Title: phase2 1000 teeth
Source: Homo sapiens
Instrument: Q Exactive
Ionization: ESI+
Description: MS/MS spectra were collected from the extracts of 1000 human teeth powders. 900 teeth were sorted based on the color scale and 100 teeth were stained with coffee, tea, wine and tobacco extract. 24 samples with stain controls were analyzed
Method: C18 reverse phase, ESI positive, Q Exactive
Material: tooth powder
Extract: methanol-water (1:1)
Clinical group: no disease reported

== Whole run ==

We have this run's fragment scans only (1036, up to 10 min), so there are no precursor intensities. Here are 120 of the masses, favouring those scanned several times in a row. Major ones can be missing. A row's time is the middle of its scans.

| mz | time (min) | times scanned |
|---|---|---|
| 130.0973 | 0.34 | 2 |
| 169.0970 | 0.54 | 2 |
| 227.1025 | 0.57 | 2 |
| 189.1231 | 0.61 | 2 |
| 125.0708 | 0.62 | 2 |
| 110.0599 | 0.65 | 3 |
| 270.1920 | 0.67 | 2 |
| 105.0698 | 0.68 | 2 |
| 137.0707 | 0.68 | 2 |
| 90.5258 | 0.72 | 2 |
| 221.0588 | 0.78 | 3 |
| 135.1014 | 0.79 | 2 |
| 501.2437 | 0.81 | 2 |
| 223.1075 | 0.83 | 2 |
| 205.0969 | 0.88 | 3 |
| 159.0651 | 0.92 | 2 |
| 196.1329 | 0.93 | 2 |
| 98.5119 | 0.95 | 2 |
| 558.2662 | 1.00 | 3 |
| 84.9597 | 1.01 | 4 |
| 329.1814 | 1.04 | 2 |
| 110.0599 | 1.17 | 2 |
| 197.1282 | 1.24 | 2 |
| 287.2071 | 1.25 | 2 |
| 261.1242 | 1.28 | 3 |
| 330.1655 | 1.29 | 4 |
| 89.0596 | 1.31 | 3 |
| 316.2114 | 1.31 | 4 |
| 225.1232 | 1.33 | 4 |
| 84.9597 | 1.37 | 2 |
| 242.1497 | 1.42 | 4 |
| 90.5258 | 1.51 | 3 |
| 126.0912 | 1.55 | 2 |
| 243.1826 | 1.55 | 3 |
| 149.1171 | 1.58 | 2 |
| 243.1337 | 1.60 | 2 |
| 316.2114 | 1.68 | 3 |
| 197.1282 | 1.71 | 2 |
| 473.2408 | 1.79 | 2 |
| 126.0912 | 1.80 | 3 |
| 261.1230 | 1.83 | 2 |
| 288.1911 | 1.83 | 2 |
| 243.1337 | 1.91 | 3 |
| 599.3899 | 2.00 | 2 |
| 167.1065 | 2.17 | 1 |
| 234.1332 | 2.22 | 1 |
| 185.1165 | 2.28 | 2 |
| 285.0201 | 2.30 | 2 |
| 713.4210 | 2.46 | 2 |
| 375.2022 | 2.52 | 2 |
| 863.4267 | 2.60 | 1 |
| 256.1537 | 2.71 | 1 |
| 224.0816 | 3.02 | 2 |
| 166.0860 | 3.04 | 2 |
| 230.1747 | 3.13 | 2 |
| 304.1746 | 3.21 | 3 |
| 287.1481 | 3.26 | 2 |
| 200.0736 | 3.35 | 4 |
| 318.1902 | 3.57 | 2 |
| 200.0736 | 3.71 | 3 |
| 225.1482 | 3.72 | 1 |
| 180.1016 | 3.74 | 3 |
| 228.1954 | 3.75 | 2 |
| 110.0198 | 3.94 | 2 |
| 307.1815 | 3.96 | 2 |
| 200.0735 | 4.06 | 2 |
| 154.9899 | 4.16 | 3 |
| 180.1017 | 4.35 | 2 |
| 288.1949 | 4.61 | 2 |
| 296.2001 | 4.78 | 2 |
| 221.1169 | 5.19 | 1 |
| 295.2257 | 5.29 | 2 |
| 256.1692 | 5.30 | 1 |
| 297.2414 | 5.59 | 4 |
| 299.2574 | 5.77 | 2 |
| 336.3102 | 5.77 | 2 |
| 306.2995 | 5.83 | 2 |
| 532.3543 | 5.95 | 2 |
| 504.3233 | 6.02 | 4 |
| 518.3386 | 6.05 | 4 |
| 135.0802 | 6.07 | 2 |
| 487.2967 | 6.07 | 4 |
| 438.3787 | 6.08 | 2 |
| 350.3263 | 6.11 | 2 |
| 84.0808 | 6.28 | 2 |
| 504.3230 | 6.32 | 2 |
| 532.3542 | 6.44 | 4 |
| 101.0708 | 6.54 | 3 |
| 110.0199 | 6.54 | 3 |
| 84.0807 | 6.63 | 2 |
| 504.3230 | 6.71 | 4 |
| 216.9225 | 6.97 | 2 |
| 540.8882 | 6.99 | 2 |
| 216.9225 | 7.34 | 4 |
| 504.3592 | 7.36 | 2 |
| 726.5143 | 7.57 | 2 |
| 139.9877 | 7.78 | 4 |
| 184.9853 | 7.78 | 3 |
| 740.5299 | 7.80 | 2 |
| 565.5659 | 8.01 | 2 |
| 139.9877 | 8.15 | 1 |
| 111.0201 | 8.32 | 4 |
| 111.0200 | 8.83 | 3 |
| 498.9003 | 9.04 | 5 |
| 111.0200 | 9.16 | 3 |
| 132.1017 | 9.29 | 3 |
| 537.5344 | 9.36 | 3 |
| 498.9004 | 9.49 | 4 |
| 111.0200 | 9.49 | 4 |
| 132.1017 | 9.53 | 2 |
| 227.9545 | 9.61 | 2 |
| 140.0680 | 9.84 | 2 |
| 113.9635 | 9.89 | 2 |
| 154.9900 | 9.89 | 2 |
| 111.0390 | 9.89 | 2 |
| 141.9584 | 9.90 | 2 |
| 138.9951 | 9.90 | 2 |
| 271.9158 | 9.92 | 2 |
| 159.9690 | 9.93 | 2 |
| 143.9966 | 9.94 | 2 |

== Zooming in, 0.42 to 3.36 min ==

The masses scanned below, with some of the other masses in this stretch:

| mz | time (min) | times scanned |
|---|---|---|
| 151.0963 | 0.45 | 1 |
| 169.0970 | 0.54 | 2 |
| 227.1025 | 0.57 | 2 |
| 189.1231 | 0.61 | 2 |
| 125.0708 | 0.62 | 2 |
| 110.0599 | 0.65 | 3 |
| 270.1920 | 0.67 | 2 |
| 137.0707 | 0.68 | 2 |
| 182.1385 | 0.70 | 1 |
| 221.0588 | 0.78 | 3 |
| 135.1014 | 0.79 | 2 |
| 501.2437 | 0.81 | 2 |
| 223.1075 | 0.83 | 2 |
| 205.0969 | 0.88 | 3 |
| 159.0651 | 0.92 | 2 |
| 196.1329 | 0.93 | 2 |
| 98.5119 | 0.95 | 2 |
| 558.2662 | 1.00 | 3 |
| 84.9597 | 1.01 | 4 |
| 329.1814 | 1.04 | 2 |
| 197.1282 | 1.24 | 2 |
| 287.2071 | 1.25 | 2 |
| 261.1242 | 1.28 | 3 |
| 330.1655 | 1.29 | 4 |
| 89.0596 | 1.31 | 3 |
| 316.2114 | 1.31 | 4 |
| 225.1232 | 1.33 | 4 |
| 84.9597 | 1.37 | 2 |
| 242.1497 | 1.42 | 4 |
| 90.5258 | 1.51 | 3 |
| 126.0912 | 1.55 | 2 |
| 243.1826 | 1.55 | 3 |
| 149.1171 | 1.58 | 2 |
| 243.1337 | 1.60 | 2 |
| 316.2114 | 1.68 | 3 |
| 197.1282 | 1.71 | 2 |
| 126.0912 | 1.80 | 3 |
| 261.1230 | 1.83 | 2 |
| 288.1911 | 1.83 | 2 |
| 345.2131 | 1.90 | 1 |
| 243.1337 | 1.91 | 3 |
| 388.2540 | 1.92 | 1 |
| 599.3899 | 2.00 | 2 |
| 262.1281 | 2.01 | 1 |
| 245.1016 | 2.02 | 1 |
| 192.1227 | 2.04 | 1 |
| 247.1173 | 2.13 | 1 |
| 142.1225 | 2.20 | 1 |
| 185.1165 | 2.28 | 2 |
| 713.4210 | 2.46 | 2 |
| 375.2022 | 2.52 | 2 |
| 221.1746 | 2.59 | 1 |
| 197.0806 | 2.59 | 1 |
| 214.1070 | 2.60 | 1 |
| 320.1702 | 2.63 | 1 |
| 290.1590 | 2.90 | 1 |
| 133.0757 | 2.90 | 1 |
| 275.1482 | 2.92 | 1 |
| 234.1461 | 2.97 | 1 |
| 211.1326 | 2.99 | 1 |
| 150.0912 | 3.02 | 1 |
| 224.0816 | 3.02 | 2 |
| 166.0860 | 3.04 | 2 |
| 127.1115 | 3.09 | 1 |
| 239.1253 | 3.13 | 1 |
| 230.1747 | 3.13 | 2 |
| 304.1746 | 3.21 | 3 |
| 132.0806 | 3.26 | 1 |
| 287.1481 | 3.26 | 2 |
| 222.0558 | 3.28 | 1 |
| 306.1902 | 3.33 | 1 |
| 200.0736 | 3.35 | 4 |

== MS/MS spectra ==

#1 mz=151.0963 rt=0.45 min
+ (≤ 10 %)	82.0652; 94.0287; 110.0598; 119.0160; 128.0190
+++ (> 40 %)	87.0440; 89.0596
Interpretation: The ion is C6H15O4+. Estimated probability 1.00. Class: Organooxygen compounds.
Assigned peaks: 89.0596 = C4H9O2+ loss of C2H6O2; 87.0440 = C4H7O2+

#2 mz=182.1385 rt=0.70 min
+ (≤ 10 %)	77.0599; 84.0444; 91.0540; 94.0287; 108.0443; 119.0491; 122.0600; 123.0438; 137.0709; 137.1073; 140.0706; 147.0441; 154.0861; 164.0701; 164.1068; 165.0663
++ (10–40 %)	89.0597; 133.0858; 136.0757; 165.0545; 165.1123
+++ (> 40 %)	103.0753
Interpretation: The ion is C7H20NO4+. This ion alone may not settle the call. Estimated probability 0.97.
Assigned peaks: 165.1123 = C7H17O4+ loss of NH3; 133.0858 = C6H13O3+; 103.0753 = C5H11O2+; 89.0597 = C4H9O2+

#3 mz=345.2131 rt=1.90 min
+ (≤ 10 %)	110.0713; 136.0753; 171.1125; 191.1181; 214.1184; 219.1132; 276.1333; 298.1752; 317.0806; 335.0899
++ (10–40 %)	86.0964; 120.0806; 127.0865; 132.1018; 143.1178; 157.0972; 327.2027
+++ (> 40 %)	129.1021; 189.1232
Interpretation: C15H29N4O5+; most likely C15H28N4O5 as [M+H]+. No structure assigned. Estimated probability 1.00. Class: Polypeptides.
Assigned peaks: 327.2027 = C15H27N4O4+ loss of H2O; 298.1752 = C14H24N3O4+ loss of CH5NO; 214.1184 = C9H16N3O3+ loss of C6H13NO2; 189.1232 = C8H17N2O3+ loss of C7H12N2O2; 171.1125 = C8H15N2O2+ loss of C7H14N2O3; 157.0972 = C7H13N2O2+ loss of C8H16N2O3; 143.1178 = C7H15N2O+; 132.1018 = C6H14NO2+; 129.1021 = C6H13N2O+; 127.0865 = C6H11N2O+; 120.0806 = C8H10N+; 86.0964 = C5H12N+

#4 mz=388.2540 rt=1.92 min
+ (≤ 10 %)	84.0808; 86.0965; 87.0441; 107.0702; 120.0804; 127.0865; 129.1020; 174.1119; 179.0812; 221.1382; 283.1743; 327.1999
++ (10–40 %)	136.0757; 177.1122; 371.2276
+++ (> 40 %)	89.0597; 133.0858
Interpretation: The ion is C16H38NO9+. Estimated probability 0.99. Class: Organooxygen compounds.
Assigned peaks: 371.2276 = C16H35O9+ loss of NH3; 327.1999 = C14H31O8+ loss of C2H7NO; 177.1122 = C8H17O4+; 133.0858 = C6H13O3+; 89.0597 = C4H9O2+; 87.0441 = C4H7O2+

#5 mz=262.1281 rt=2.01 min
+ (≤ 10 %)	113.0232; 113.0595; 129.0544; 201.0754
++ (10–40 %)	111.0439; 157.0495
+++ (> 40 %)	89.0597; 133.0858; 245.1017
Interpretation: The ion is C11H20NO6+. Estimated probability 0.98.
Assigned peaks: 245.1017 = C11H17O6+ loss of NH3; 157.0495 = C7H9O4+ loss of C4H11NO2; 133.0858 = C6H13O3+ loss of C5H7NO3; 111.0439 = C6H7O2+ loss of C5H13NO4; 89.0597 = C4H9O2+ loss of C7H11NO4

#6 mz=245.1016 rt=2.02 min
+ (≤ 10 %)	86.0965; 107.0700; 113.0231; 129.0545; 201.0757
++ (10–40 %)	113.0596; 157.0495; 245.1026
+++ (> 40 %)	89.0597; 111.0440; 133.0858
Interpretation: Ion formula probably C11H17O6+. Estimated probability 0.51.
Assigned peaks: 245.1026 = precursor; 157.0495 = C7H9O4+ loss of C4H8O2; 133.0858 = C6H13O3+ loss of C5H4O3; 129.0545 = C6H9O3+ loss of C5H8O3; 113.0596 = C6H9O2+ loss of C5H8O4; 111.0440 = C6H7O2+ loss of C5H10O4; 89.0597 = C4H9O2+ loss of C7H8O4

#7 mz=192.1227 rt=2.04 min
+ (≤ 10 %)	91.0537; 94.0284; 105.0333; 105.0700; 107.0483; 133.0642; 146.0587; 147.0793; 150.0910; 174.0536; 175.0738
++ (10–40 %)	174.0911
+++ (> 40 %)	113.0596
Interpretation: C8H18NO4+; most likely C8H14O4 as [M+NH4]+. No structure assigned. Estimated probability 0.89.
Structure candidates for C8H14O4 [M+NH4]+, most likely first: 2-(2-hydroxyethoxy)ethyl (E)-but-2-enoate, CC=CC(=O)OCCOCCO 7%; 2-(2-hydroxyethoxy)ethyl 2-methylprop-2-enoate, C=C(C)C(=O)OCCOCCO 5%; not listed 88%
Assigned peaks: 113.0596 = C6H9O2+; 105.0333 = C7H5O+

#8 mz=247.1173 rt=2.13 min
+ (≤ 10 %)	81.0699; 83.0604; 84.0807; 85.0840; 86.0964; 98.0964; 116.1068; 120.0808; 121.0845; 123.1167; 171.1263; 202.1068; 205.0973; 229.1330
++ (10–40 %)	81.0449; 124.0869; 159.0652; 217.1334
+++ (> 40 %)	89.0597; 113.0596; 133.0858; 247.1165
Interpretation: Ion formula probably C11H19O6+. Estimated probability 0.60.
Structure candidates for C11H18O6 [M+H]+, most likely first: O=C1CCCC(=O)OCCOCCOCCO1 (in silico) 9%; CC1CC(=O)OCCOCCOCCOC1=O (in silico) 3%; not listed 88%
Assigned peaks: 247.1165 = precursor; 159.0652 = C7H11O4+ loss of C4H8O2; 133.0858 = C6H13O3+ loss of C5H6O3; 123.1167 = C9H15+ loss of C2H4O6; 113.0596 = C6H9O2+ loss of C5H10O4; 89.0597 = C4H9O2+ loss of C7H10O4

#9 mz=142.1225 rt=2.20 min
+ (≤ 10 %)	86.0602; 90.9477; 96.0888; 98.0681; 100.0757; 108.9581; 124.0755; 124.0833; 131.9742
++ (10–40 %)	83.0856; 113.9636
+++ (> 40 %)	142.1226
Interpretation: The ion is C8H16NO+. Estimated probability 0.97.
Assigned peaks: 142.1226 = precursor; 100.0757 = C5H10NO+ loss of C3H6; 83.0856 = C6H11+ loss of C2H5NO

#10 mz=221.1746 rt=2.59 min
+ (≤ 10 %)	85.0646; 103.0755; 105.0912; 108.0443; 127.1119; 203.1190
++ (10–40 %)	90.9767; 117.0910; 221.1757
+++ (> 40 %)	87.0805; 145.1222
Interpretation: C11H25O4+; most likely C11H24O4 as [M+H]+. No structure assigned. Estimated probability 0.99. Class: Organooxygen compounds.
Assigned peaks: 221.1757 = precursor; 145.1222 = C8H17O2+ loss of C3H8O2; 117.0910 = C6H13O2+ loss of C5H12O2; 105.0912 = C5H13O2+ loss of C6H12O2; 103.0755 = C5H11O2+ loss of C6H14O2; 87.0805 = C5H11O+ loss of C6H14O3; 85.0646 = C5H9O+

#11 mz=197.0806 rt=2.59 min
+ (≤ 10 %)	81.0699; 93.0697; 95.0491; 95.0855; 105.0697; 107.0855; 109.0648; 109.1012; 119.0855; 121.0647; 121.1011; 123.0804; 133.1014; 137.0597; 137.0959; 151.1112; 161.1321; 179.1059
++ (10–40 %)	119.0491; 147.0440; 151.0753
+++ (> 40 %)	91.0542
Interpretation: The ion is C10H13O4+. Estimated probability 1.00.
Assigned peaks: 151.0753 = C9H11O2+ loss of CH2O2; 147.0440 = C9H7O2+; 137.0597 = C8H9O2+ loss of C2H4O2; 123.0804 = C8H11O+ loss of C2H2O3; 121.0647 = C8H9O+ loss of C2H4O3; 119.0491 = C8H7O+ loss of C2H6O3; 109.0648 = C7H9O+ loss of C3H4O3; 95.0855 = C7H11+ loss of C3H2O4; 95.0491 = C6H7O+ loss of C4H6O3; 93.0697 = C7H9+ loss of C3H4O4; 91.0542 = C7H7+ loss of C3H6O4; 81.0699 = C6H9+ loss of C4H4O4

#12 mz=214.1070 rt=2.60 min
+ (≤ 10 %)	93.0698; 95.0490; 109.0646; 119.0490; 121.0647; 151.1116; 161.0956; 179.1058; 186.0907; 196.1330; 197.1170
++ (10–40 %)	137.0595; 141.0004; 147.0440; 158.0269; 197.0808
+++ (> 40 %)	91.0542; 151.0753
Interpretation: C10H16NO4+; most likely C10H12O4 as [M+NH4]+. No structure assigned. Estimated probability 0.89.
Assigned peaks: 197.0808 = C10H13O4+ loss of NH3; 151.0753 = C9H11O2+ loss of CH5NO2; 147.0440 = C9H7O2+; 137.0595 = C8H9O2+ loss of C2H7NO2; 121.0647 = C8H9O+ loss of C2H7NO3; 109.0646 = C7H9O+ loss of C3H7NO3; 95.0490 = C6H7O+ loss of C4H9NO3; 93.0698 = C7H9+ loss of C3H7NO4; 91.0542 = C7H7+ loss of C3H9NO4

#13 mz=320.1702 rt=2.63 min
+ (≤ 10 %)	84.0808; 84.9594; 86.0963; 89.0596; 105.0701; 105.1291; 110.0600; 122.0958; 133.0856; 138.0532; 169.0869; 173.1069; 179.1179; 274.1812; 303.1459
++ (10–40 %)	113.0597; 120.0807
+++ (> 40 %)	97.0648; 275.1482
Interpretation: Ion formula probably C14H26NO7+. Estimated probability 0.57.
Assigned peaks: 275.1482 = C13H23O6+ loss of CH3NO; 133.0856 = C6H13O3+ loss of C8H13NO4; 122.0958 = C8H12N+ loss of C6H14O7; 120.0807 = C8H10N+; 113.0597 = C6H9O2+; 110.0600 = C6H8NO+; 105.0701 = C8H9+; 97.0648 = C6H9O+; 86.0963 = C5H12N+; 84.0808 = C5H10N+

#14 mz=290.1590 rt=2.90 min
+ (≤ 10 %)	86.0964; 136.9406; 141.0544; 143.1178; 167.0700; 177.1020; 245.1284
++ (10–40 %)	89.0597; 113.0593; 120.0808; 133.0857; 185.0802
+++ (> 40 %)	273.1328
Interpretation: The ion is C13H24NO6+. Estimated probability 0.97.
Assigned peaks: 273.1328 = C13H21O6+ loss of NH3; 185.0802 = C9H13O4+ loss of C4H11NO2; 133.0857 = C6H13O3+ loss of C7H11NO3; 113.0593 = C6H9O2+ loss of C7H15NO4; 89.0597 = C4H9O2+

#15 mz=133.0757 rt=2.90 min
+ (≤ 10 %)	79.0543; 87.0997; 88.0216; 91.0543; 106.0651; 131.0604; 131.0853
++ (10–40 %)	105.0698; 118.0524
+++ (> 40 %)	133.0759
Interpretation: C8H9N2+; most likely C8H8N2 as [M+H]+. No structure assigned. Estimated probability 1.00.
Assigned peaks: 133.0759 = precursor; 118.0524 = C7H6N2+•; 106.0651 = C7H8N+ loss of HCN; 91.0543 = C7H7+ loss of CH2N2; 79.0543 = C6H7+ loss of C2H2N2

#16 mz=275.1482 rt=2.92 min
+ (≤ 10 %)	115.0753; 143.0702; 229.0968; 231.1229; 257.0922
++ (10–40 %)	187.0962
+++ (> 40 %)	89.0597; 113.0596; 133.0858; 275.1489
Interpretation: The ion is C13H23O6+. Estimated probability 0.94.
Assigned peaks: 275.1489 = precursor; 187.0962 = C9H15O4+ loss of C4H8O2; 143.0702 = C7H11O3+ loss of C6H12O3; 133.0858 = C6H13O3+ loss of C7H10O3; 115.0753 = C6H11O2+ loss of C7H12O4; 113.0596 = C6H9O2+ loss of C7H14O4; 89.0597 = C4H9O2+ loss of C9H14O4

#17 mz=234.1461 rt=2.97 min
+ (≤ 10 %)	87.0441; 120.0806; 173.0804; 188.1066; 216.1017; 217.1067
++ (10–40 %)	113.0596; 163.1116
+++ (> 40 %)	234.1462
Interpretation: The ion is C12H21NNaO2+. This ion alone may not settle the call. Estimated probability 0.98.
Assigned peaks: 234.1462 = precursor; 163.1116 = C11H15O+; 120.0806 = C8H10N+; 113.0596 = C6H9O2+ loss of C6H12NNa; 87.0441 = C4H7O2+ loss of C8H14NNa

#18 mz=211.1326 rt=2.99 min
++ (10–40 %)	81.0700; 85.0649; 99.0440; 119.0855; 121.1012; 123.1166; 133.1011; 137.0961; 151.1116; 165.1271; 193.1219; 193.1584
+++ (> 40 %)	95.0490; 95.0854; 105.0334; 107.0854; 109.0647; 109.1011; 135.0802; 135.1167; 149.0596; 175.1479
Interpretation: The ion is best explained as C12H19O3+.
Assigned peaks: 193.1219 = C12H17O2+ loss of H2O; 165.1271 = C11H17O+ loss of CH2O2; 151.1116 = C10H15O+ loss of C2H4O2; 149.0596 = C9H9O2+; 137.0961 = C9H13O+ loss of C3H6O2; 135.1167 = C10H15+ loss of C2H4O3; 135.0802 = C9H11O+ loss of C3H8O2; 133.1011 = C10H13+ loss of C2H6O3; 123.1166 = C9H15+ loss of C3H4O3; 121.1012 = C9H13+ loss of C3H6O3; 119.0855 = C9H11+ loss of C3H8O3; 109.1011 = C8H13+ loss of C4H6O3; 109.0647 = C7H9O+ loss of C5H10O2; 107.0854 = C8H11+ loss of C4H8O3; 105.0334 = C7H5O+; 99.0440 = C5H7O2+ loss of C7H12O; 95.0854 = C7H11+ loss of C5H8O3; 95.0490 = C6H7O+ loss of C6H12O2; 85.0649 = C5H9O+ loss of C7H10O2; 81.0700 = C6H9+ loss of C6H10O3

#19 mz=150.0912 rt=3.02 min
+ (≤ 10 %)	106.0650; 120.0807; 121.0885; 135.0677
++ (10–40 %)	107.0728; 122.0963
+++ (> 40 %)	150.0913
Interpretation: [M+H]+, C9H11NO, CN(C)c1ccc(C=O)cc1, 4-(Dimethylamino)benzaldehyde [level 2] Ambiguous: N-(2,4-Dimethylphenyl)formamide (Cc1ccc(NC=O)c(C)c1) fits too. Belongs to Benzenoids / Benzene and substituted derivatives.
Assigned peaks: 150.0913 = precursor; 135.0677 = C8H9NO+•; 122.0963 = C8H12N+ loss of CO; 120.0807 = C8H10N+ loss of CH2O; 107.0728 = C7H9N+•; 106.0650 = C7H8N+ loss of C2H4O

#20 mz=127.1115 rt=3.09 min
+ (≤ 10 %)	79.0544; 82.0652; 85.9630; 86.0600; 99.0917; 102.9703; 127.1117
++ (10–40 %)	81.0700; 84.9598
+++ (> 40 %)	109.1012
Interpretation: The ion is C8H15O+. Estimated probability 0.99.
Assigned peaks: 127.1117 = precursor; 109.1012 = C8H13+ loss of H2O; 81.0700 = C6H9+ loss of C2H6O

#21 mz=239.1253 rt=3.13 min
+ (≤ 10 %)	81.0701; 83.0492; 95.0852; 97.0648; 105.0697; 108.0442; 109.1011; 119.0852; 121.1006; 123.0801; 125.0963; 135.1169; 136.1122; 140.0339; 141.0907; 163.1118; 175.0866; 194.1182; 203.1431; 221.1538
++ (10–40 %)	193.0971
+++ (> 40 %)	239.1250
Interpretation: Ion formula probably C11H20NaO4+. This spectrum alone may not be enough to confirm it.

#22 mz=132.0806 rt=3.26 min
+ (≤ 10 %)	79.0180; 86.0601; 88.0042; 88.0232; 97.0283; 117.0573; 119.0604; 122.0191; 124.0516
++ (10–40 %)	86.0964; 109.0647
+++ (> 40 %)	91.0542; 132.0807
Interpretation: The ion is C9H10N+. Estimated probability 0.99. Class: Benzene and substituted derivatives.
Assigned peaks: 132.0807 = precursor; 91.0542 = C7H7+ loss of C2H3N

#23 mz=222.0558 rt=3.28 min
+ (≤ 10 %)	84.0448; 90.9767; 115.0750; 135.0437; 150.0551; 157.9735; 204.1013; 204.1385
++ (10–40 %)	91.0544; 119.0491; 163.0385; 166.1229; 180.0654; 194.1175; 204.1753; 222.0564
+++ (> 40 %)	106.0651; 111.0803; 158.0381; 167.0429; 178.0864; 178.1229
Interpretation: C9H13NNaO2S+; most likely C9H13NO2S as [M+Na]+. No structure assigned. Estimated probability 0.93. Class: Benzene and substituted derivatives. This ion alone may not settle the call.
Assigned peaks: 222.0564 = precursor; 150.0551 = C8H8NO2+; 135.0437 = C8H7O2+; 119.0491 = C8H7O+; 115.0750 = C6H11O2+ loss of C3H2NNaS; 111.0803 = C7H11O+ loss of C2H2NNaOS; 106.0651 = C7H8N+ loss of C2H5NaO2S; 91.0544 = C7H7+ loss of C2H6NNaO2S; 84.0448 = C4H6NO+ loss of C5H7NaOS

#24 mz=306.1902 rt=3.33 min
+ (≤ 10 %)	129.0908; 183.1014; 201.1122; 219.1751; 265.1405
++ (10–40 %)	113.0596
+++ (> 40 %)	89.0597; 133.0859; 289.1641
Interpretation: Ion formula probably C14H28NO6+. Estimated probability 0.80.
Assigned peaks: 289.1641 = C14H25O6+ loss of NH3; 133.0859 = C6H13O3+ loss of C8H15NO3; 113.0596 = C6H9O2+ loss of C8H19NO4; 89.0597 = C4H9O2+

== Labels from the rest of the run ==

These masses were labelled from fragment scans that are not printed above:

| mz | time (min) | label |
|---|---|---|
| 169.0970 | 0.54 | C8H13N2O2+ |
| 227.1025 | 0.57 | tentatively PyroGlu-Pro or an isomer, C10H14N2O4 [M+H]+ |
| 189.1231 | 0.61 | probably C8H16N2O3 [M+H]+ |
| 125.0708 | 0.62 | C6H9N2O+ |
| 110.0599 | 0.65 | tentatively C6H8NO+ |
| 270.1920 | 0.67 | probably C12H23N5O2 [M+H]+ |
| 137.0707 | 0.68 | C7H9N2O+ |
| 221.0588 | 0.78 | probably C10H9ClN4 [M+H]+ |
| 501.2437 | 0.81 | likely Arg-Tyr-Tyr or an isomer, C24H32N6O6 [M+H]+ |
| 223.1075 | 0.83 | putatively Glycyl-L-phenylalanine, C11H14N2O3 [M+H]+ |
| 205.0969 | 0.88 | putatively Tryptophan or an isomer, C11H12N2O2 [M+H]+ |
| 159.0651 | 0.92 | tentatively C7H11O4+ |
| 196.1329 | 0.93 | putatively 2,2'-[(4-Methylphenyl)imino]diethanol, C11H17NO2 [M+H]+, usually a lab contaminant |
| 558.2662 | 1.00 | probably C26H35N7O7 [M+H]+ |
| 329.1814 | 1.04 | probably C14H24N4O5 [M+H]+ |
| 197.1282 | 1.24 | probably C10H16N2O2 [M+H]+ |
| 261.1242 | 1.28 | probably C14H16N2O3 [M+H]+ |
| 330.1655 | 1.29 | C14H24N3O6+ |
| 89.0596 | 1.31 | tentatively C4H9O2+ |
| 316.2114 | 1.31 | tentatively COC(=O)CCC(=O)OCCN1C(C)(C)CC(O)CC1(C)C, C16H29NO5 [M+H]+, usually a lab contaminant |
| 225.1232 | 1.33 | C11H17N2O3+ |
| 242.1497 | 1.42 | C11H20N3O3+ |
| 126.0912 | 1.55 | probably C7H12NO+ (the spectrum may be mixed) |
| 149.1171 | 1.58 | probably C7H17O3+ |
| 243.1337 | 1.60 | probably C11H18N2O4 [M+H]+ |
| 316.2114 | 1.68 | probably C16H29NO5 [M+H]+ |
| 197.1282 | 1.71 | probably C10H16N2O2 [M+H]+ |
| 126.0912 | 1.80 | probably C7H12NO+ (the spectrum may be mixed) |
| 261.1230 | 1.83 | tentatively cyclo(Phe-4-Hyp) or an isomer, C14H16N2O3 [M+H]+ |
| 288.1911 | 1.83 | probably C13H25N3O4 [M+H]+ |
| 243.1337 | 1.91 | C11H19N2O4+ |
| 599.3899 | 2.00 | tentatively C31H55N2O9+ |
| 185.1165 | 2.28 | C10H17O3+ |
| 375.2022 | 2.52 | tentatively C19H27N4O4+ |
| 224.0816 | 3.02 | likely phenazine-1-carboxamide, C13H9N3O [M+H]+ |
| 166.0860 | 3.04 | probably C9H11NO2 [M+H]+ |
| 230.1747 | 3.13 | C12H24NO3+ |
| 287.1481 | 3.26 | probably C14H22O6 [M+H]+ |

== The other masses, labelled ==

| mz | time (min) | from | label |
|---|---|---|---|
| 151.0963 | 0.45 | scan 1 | C6H15O4+ |
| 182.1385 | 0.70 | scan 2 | probably C7H20NO4+ |
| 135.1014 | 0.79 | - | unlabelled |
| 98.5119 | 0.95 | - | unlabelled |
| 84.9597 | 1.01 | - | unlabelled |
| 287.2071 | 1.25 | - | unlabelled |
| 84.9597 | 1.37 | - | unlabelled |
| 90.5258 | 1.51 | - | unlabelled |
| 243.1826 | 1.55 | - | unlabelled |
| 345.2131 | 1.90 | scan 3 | probably C15H28N4O5 [M+H]+ |
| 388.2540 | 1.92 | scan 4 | C16H38NO9+ |
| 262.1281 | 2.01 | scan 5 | C11H20NO6+ |
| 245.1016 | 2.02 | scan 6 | tentatively C11H17O6+ |
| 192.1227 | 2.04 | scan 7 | probably C8H14O4 [M+NH4]+ |
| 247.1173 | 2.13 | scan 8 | tentatively C11H19O6+ |
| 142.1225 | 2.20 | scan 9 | C8H16NO+ |
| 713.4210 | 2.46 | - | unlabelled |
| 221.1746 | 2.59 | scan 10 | probably C11H24O4 [M+H]+ |
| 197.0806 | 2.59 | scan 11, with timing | probably [M+H]+ of the molecule that gives 214.1070 (C10H12O4) |
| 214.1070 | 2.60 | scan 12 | probably C10H12O4 [M+NH4]+ |
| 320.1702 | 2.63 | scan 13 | tentatively C14H26NO7+ |
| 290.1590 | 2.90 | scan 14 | C13H24NO6+ |
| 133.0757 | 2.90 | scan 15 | probably C8H8N2 [M+H]+ |
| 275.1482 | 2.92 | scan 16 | C13H23O6+ |
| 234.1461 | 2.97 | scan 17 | probably C12H21NNaO2+ |
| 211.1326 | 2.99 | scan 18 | C12H19O3+ |
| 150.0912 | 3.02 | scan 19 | putatively 4-(Dimethylamino)benzaldehyde or an isomer, C9H11NO [M+H]+, usually a lab contaminant |
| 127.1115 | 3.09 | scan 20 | C8H15O+ |
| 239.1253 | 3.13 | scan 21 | tentatively C11H20NaO4+ |
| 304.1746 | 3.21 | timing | probably [M+NH4]+ of the molecule that gives 287.1481 (C14H22O6) |
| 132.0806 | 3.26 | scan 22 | C9H10N+ |
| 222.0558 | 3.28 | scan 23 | probably C9H13NO2S [M+Na]+ |
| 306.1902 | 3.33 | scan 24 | tentatively C14H28NO6+ |
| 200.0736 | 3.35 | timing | probably [M+H]+ of the molecule that gives 222.0558 (C9H13NO2S) |

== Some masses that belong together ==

- At 2.60 min, 2 masses probably come from one molecule, C10H12O4: 214.1070 [M+NH4]+ and 197.0806 [M+H]+.
- At 3.26 min, 2 masses probably come from one molecule, C14H22O6: 287.1481 [M+H]+ and 304.1746 [M+NH4]+.
- At 3.28 min, 2 masses probably come from one molecule, C9H13NO2S: 222.0558 [M+Na]+ and 200.0736 [M+H]+.